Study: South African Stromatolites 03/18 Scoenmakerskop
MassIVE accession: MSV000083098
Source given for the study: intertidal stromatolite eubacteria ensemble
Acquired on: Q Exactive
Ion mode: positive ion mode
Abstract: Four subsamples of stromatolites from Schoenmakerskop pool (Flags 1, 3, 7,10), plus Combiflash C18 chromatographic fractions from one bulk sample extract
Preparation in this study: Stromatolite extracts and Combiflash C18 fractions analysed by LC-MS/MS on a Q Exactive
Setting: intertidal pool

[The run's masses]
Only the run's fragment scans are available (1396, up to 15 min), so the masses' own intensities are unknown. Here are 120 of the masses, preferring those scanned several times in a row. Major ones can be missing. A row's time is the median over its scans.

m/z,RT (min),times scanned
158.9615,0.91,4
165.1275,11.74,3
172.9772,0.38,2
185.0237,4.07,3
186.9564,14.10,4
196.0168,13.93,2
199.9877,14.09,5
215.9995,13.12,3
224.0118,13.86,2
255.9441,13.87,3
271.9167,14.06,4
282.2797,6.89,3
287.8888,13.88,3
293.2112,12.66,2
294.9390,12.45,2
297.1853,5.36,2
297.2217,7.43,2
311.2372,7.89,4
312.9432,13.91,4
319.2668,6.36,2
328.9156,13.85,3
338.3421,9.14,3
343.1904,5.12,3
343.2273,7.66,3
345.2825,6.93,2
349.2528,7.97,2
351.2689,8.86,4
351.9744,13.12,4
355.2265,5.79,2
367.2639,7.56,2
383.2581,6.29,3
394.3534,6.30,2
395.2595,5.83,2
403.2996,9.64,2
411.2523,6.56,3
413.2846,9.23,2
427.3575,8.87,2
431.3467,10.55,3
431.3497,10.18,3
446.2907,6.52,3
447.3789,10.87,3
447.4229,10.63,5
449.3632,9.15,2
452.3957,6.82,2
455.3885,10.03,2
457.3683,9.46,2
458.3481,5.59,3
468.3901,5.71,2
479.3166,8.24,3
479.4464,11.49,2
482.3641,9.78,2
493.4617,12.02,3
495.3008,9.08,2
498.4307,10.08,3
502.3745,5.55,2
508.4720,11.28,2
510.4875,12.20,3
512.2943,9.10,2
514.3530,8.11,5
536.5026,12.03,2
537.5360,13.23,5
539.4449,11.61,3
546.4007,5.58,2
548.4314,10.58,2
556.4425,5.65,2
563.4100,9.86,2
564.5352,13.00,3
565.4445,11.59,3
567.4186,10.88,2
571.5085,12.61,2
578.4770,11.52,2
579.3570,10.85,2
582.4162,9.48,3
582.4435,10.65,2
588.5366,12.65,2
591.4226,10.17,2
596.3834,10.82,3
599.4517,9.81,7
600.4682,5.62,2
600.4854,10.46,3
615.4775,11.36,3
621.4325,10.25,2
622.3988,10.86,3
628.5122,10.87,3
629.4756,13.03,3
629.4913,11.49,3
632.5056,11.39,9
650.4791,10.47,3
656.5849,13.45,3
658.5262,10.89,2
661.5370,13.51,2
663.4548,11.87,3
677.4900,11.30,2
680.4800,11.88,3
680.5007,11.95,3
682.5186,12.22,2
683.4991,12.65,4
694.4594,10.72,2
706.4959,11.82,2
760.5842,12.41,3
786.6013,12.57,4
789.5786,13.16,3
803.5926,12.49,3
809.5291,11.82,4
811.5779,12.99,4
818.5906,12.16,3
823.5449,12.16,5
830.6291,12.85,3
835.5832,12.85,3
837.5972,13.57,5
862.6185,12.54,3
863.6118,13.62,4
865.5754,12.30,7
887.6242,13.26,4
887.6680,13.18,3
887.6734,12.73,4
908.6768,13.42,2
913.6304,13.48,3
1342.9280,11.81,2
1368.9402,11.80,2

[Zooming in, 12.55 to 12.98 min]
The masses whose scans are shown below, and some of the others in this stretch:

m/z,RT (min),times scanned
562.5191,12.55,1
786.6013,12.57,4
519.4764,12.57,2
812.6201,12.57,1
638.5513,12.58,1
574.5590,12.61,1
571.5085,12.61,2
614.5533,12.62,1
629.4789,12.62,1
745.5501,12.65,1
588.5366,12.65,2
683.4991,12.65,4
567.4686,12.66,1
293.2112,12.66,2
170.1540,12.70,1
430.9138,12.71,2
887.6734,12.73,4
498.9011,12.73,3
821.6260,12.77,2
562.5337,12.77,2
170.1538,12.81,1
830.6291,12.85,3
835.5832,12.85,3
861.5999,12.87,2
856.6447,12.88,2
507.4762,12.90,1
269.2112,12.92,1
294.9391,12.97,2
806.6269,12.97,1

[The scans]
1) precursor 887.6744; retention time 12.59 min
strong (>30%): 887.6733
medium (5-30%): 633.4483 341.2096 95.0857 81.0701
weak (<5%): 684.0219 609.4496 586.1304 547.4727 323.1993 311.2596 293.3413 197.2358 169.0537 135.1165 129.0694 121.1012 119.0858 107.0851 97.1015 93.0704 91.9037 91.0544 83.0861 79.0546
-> Low-mass fragments fit 135.1165 C10H15+, 129.0694 C10H9+, 119.0858 C9H11+, 107.0851 C8H11+, 97.1015 C7H13+, 95.0857 C7H11+, 93.0704 C7H9+, 91.0544 C7H7+, 83.0861 C6H11+, 81.0701 C6H9+, 79.0546 C6H7+.

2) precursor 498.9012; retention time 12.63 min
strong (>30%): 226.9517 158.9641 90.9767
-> Likely salt cluster ion. Confidence 0.96.

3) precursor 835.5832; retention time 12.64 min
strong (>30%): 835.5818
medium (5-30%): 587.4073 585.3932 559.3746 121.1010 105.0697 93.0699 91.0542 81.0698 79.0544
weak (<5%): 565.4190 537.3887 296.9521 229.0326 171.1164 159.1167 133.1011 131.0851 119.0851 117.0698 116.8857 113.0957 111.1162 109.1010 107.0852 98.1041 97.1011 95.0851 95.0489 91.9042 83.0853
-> Low-mass fragments fit 171.1164 C13H15+, 159.1167 C12H15+, 133.1011 C10H13+, 131.0851 C10H11+, 119.0851 C9H11+, 117.0698 C9H9+, 111.1162 C8H15+, 109.1010 C8H13+, 107.0852 C8H11+, 105.0697 C8H9+, 97.1011 C7H13+, 95.0851 C7H11+, 93.0699 C7H9+, 91.0542 C7H7+, 83.0853 C6H11+, 81.0698 C6H9+, 79.0544 C6H7+. Often a marker: 91.0542 (benzyl or tropylium); isomers are possible.

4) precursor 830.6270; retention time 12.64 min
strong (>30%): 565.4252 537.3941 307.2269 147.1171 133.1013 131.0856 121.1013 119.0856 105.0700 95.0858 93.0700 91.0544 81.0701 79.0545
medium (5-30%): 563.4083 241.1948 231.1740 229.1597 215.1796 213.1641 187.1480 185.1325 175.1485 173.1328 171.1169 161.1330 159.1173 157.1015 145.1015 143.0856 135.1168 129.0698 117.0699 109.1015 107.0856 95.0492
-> Level 3: TG 50:11 | C53H80O6 | [M+NH4]+.
Peak formulas, by exact mass: 79.0545 C6H7+; 81.0701 C6H9+; 91.0544 C7H7+; 93.0700 C7H9+; 95.0492 C6H7O+; 95.0858 C7H11+; 105.0700 C8H9+; 107.0856 C8H11+; 109.1015 C8H13+; 117.0699 C9H9+; 119.0856 C9H11+; 129.0698 C10H9+; 131.0856 C10H11+; 133.1013 C10H13+; 135.1168 C10H15+; 143.0856 C11H11+; 145.1015 C11H13+; 147.1171 C11H15+; 157.1015 C12H13+; 159.1173 C12H15+; 161.1330 C12H17+; 171.1169 C13H15+; 173.1328 C13H17+; 175.1485 C13H19+; 185.1325 C14H17+; 187.1480 C14H19+; 213.1641 C16H21+; 215.1796 C16H23+; 229.1597 C16H21O+; 231.1740 C16H23O+; 241.1948 C18H25+; 307.2269 C19H31O3+; 537.3941 C35H53O4+; 563.4083 C37H55O4+; 565.4252 C37H57O4+

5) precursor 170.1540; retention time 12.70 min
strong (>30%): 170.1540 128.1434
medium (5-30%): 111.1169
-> Ion C10H20NO+, likely [M+H]+ of C10H19NO; structure open. Confidence 0.92.
Peak formulas, by exact mass: 111.1169 C8H15+; 128.1434 C8H18N+; 170.1540 precursor

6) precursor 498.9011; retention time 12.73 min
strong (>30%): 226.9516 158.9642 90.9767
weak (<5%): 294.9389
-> Likely salt cluster ion. Confidence 0.96.

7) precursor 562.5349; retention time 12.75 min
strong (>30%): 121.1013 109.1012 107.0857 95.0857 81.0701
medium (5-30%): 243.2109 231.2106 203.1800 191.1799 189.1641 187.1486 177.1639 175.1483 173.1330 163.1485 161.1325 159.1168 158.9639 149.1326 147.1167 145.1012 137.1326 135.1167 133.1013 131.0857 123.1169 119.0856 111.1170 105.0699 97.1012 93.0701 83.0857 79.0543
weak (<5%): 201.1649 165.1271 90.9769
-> Composition C40H68N+; not identified further. Confidence 0.96.
Peak formulas, by exact mass: 79.0543 C6H7+; 81.0701 C6H9+; 83.0857 C6H11+; 93.0701 C7H9+; 95.0857 C7H11+; 97.1012 C7H13+; 105.0699 C8H9+; 107.0857 C8H11+; 109.1012 C8H13+; 111.1170 C8H15+; 119.0856 C9H11+; 123.1169 C9H15+; 131.0857 C10H11+; 133.1013 C10H13+; 135.1167 C10H15+; 137.1326 C10H17+; 145.1012 C11H13+; 147.1167 C11H15+; 149.1326 C11H17+; 159.1168 C12H15+; 161.1325 C12H17+; 163.1485 C12H19+; 173.1330 C13H17+; 175.1483 C13H19+; 177.1639 C13H21+; 187.1486 C14H19+; 189.1641 C14H21+; 191.1799 C14H23+; 201.1649 C15H21+; 203.1800 C15H23+; 231.2106 C17H27+; 243.2109 C18H27+

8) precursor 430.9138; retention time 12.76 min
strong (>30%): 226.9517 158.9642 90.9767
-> Likely salt cluster ion. Confidence 0.84.

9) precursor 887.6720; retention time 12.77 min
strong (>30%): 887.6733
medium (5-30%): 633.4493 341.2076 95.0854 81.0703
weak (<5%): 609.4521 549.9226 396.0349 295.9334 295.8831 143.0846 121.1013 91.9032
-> Low-mass fragments fit 95.0854 C7H11+, 81.0703 C6H9+.

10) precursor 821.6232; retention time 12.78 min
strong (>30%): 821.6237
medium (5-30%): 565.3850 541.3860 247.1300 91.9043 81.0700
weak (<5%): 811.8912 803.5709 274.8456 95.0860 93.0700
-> Low-mass fragments fit 95.0860 C7H11+, 93.0700 C7H9+, 81.0700 C6H9+.

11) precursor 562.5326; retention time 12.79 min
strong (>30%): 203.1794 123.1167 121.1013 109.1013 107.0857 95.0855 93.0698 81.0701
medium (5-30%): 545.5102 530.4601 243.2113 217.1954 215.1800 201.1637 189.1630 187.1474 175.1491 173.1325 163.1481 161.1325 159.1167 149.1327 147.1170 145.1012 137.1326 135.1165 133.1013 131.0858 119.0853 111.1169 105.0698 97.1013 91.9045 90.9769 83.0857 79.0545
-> Composition C40H68N+; not identified further. Confidence 0.96.
Peak formulas, by exact mass: 79.0545 C6H7+; 81.0701 C6H9+; 83.0857 C6H11+; 93.0698 C7H9+; 95.0855 C7H11+; 97.1013 C7H13+; 105.0698 C8H9+; 107.0857 C8H11+; 109.1013 C8H13+; 111.1169 C8H15+; 119.0853 C9H11+; 123.1167 C9H15+; 131.0858 C10H11+; 133.1013 C10H13+; 135.1165 C10H15+; 137.1326 C10H17+; 145.1012 C11H13+; 147.1170 C11H15+; 149.1327 C11H17+; 159.1167 C12H15+; 161.1325 C12H17+; 163.1481 C12H19+; 173.1325 C13H17+; 175.1491 C13H19+; 187.1474 C14H19+; 189.1630 C14H21+; 201.1637 C15H21+; 203.1794 C15H23+; 215.1800 C16H23+; 217.1954 C16H25+; 243.2113 C18H27+; 545.5102 C40H65+

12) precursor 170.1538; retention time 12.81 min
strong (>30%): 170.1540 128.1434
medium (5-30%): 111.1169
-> Ion C10H20NO+, likely [M+H]+ of C10H19NO; structure open. Confidence 0.92.
Peak formulas, by exact mass: 111.1169 C8H15+; 128.1434 C8H18N+; 170.1540 precursor

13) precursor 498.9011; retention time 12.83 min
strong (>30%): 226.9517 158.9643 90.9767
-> Likely salt cluster ion. Confidence 0.96.

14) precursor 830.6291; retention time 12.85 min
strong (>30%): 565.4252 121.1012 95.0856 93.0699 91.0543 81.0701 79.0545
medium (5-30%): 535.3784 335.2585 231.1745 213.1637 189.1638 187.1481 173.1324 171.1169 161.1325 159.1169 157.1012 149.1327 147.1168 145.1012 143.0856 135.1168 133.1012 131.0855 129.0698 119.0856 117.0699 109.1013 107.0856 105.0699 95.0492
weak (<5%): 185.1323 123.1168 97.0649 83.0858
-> triacylglycerol; TG 50:11; C53H80O6; [M+NH4]+.
Peak formulas, by exact mass: 79.0545 C6H7+; 81.0701 C6H9+; 83.0858 C6H11+; 91.0543 C7H7+; 93.0699 C7H9+; 95.0492 C6H7O+; 95.0856 C7H11+; 97.0649 C6H9O+; 105.0699 C8H9+; 107.0856 C8H11+; 109.1013 C8H13+; 117.0699 C9H9+; 119.0856 C9H11+; 123.1168 C9H15+; 129.0698 C10H9+; 131.0855 C10H11+; 133.1012 C10H13+; 135.1168 C10H15+; 143.0856 C11H11+; 145.1012 C11H13+; 147.1168 C11H15+; 149.1327 C11H17+; 157.1012 C12H13+; 159.1169 C12H15+; 161.1325 C12H17+; 171.1169 C13H15+; 173.1324 C13H17+; 185.1323 C14H17+; 187.1481 C14H19+; 189.1638 C14H21+; 213.1637 C16H21+; 231.1745 C16H23O+; 335.2585 C21H35O3+; 535.3784 C35H51O4+; 565.4252 C37H57O4+

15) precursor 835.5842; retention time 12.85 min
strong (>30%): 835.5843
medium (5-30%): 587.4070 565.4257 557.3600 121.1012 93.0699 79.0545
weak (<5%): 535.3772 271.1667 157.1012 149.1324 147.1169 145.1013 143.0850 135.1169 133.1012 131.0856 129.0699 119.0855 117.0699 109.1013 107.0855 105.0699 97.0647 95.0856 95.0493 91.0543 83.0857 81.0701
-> This mass peaks at the same time as that of scan 4, and the two masses fit one molecule, C53H80O6, as [M+NH4]+ there and [M+Na]+ here. Going by this scan only: Low-mass fragments fit 147.1169 C11H15+, 145.1013 C11H13+, 135.1169 C10H15+, 133.1012 C10H13+, 131.0856 C10H11+, 119.0855 C9H11+, 117.0699 C9H9+, 109.1013 C8H13+, 107.0855 C8H11+, 105.0699 C8H9+, 95.0856 C7H11+, 95.0493 C6H7O+, 93.0699 C7H9+, 91.0543 C7H7+, 81.0701 C6H9+, 79.0545 C6H7+. Often a marker: 91.0543 (benzyl or tropylium); isomers are possible.

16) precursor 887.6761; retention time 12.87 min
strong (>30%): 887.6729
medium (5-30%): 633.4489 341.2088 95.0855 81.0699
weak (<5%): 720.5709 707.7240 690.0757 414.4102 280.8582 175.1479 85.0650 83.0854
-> Low-mass fragments fit 95.0855 C7H11+, 85.0650 C5H9O+, 83.0854 C6H11+, 81.0699 C6H9+.

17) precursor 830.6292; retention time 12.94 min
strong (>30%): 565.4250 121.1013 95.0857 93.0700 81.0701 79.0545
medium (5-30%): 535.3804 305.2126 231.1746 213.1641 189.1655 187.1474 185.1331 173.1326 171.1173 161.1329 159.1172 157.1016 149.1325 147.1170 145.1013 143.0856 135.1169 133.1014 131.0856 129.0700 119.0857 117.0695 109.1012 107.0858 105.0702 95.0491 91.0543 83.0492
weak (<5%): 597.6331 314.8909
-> [M+NH4]+ of TG 50:11, C53H80O6 (rule-based lipid annotation).
Peak formulas, by exact mass: 79.0545 C6H7+; 81.0701 C6H9+; 83.0492 C5H7O+; 91.0543 C7H7+; 93.0700 C7H9+; 95.0491 C6H7O+; 95.0857 C7H11+; 105.0702 C8H9+; 107.0858 C8H11+; 109.1012 C8H13+; 117.0695 C9H9+; 119.0857 C9H11+; 129.0700 C10H9+; 131.0856 C10H11+; 133.1014 C10H13+; 135.1169 C10H15+; 143.0856 C11H11+; 145.1013 C11H13+; 147.1170 C11H15+; 149.1325 C11H17+; 157.1016 C12H13+; 159.1172 C12H15+; 161.1329 C12H17+; 171.1173 C13H15+; 173.1326 C13H17+; 185.1331 C14H17+; 187.1474 C14H19+; 213.1641 C16H21+; 231.1746 C16H23O+; 305.2126 C19H29O3+; 535.3804 C35H51O4+; 565.4250 C37H57O4+

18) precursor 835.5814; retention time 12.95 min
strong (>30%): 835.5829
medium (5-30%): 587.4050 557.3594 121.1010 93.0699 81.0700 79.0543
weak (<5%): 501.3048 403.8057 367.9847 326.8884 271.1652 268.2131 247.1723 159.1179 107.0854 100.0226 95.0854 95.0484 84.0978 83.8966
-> This mass peaks at the same time as that of scan 4, and together they fit one molecule, C53H80O6, as [M+NH4]+ there and [M+Na]+ here. Without that clue: Low-mass fragments fit 107.0854 C8H11+, 95.0854 C7H11+, 93.0699 C7H9+, 81.0700 C6H9+, 79.0543 C6H7+.

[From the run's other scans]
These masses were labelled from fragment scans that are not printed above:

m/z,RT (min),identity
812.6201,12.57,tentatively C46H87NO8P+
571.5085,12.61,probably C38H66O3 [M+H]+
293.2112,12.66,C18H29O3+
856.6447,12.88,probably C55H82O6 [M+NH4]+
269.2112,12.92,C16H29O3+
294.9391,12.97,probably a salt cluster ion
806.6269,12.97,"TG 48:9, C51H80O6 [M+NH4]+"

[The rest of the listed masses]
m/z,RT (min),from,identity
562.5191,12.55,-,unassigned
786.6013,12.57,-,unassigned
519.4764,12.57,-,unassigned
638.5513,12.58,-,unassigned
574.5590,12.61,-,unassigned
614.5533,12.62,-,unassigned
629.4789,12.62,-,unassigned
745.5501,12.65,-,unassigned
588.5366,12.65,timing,probably [M+NH4]+ of the molecule that gives 571.5085 (C38H66O3)
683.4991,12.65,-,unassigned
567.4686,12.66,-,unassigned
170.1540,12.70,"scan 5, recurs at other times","probably C10H19NO [M+H]+ (perhaps background, or a peak's tail)"
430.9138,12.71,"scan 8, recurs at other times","probably a salt cluster ion (perhaps background, or a peak's tail)"
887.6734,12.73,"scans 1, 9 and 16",unassigned
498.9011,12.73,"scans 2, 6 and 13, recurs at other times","probably a salt cluster ion (perhaps background, or a peak's tail)"
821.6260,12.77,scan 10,unassigned
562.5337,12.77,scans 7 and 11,C40H68N+
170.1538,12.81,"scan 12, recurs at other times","probably C10H19NO [M+H]+ (perhaps background, or a peak's tail)"
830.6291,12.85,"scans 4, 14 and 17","TG 50:11, C53H80O6 [M+NH4]+"
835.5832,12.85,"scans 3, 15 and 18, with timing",probably [M+Na]+ of the molecule that gives 830.6291 (TG 50:11)
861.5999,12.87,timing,probably [M+Na]+ of the molecule that gives 856.6447 (C55H82O6)
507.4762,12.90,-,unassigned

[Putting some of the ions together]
- At 12.61 min, 2 masses probably come from one molecule, C38H66O3: 571.5085 [M+H]+ and 588.5366 [M+NH4]+.
- At 12.85 min, 2 masses probably come from one molecule, TG 50:11 (C53H80O6): 830.6291 [M+NH4]+ and 835.5832 [M+Na]+.
- At 12.88 min, 2 masses probably come from one molecule, C55H82O6: 856.6447 [M+NH4]+ and 861.5999 [M+Na]+.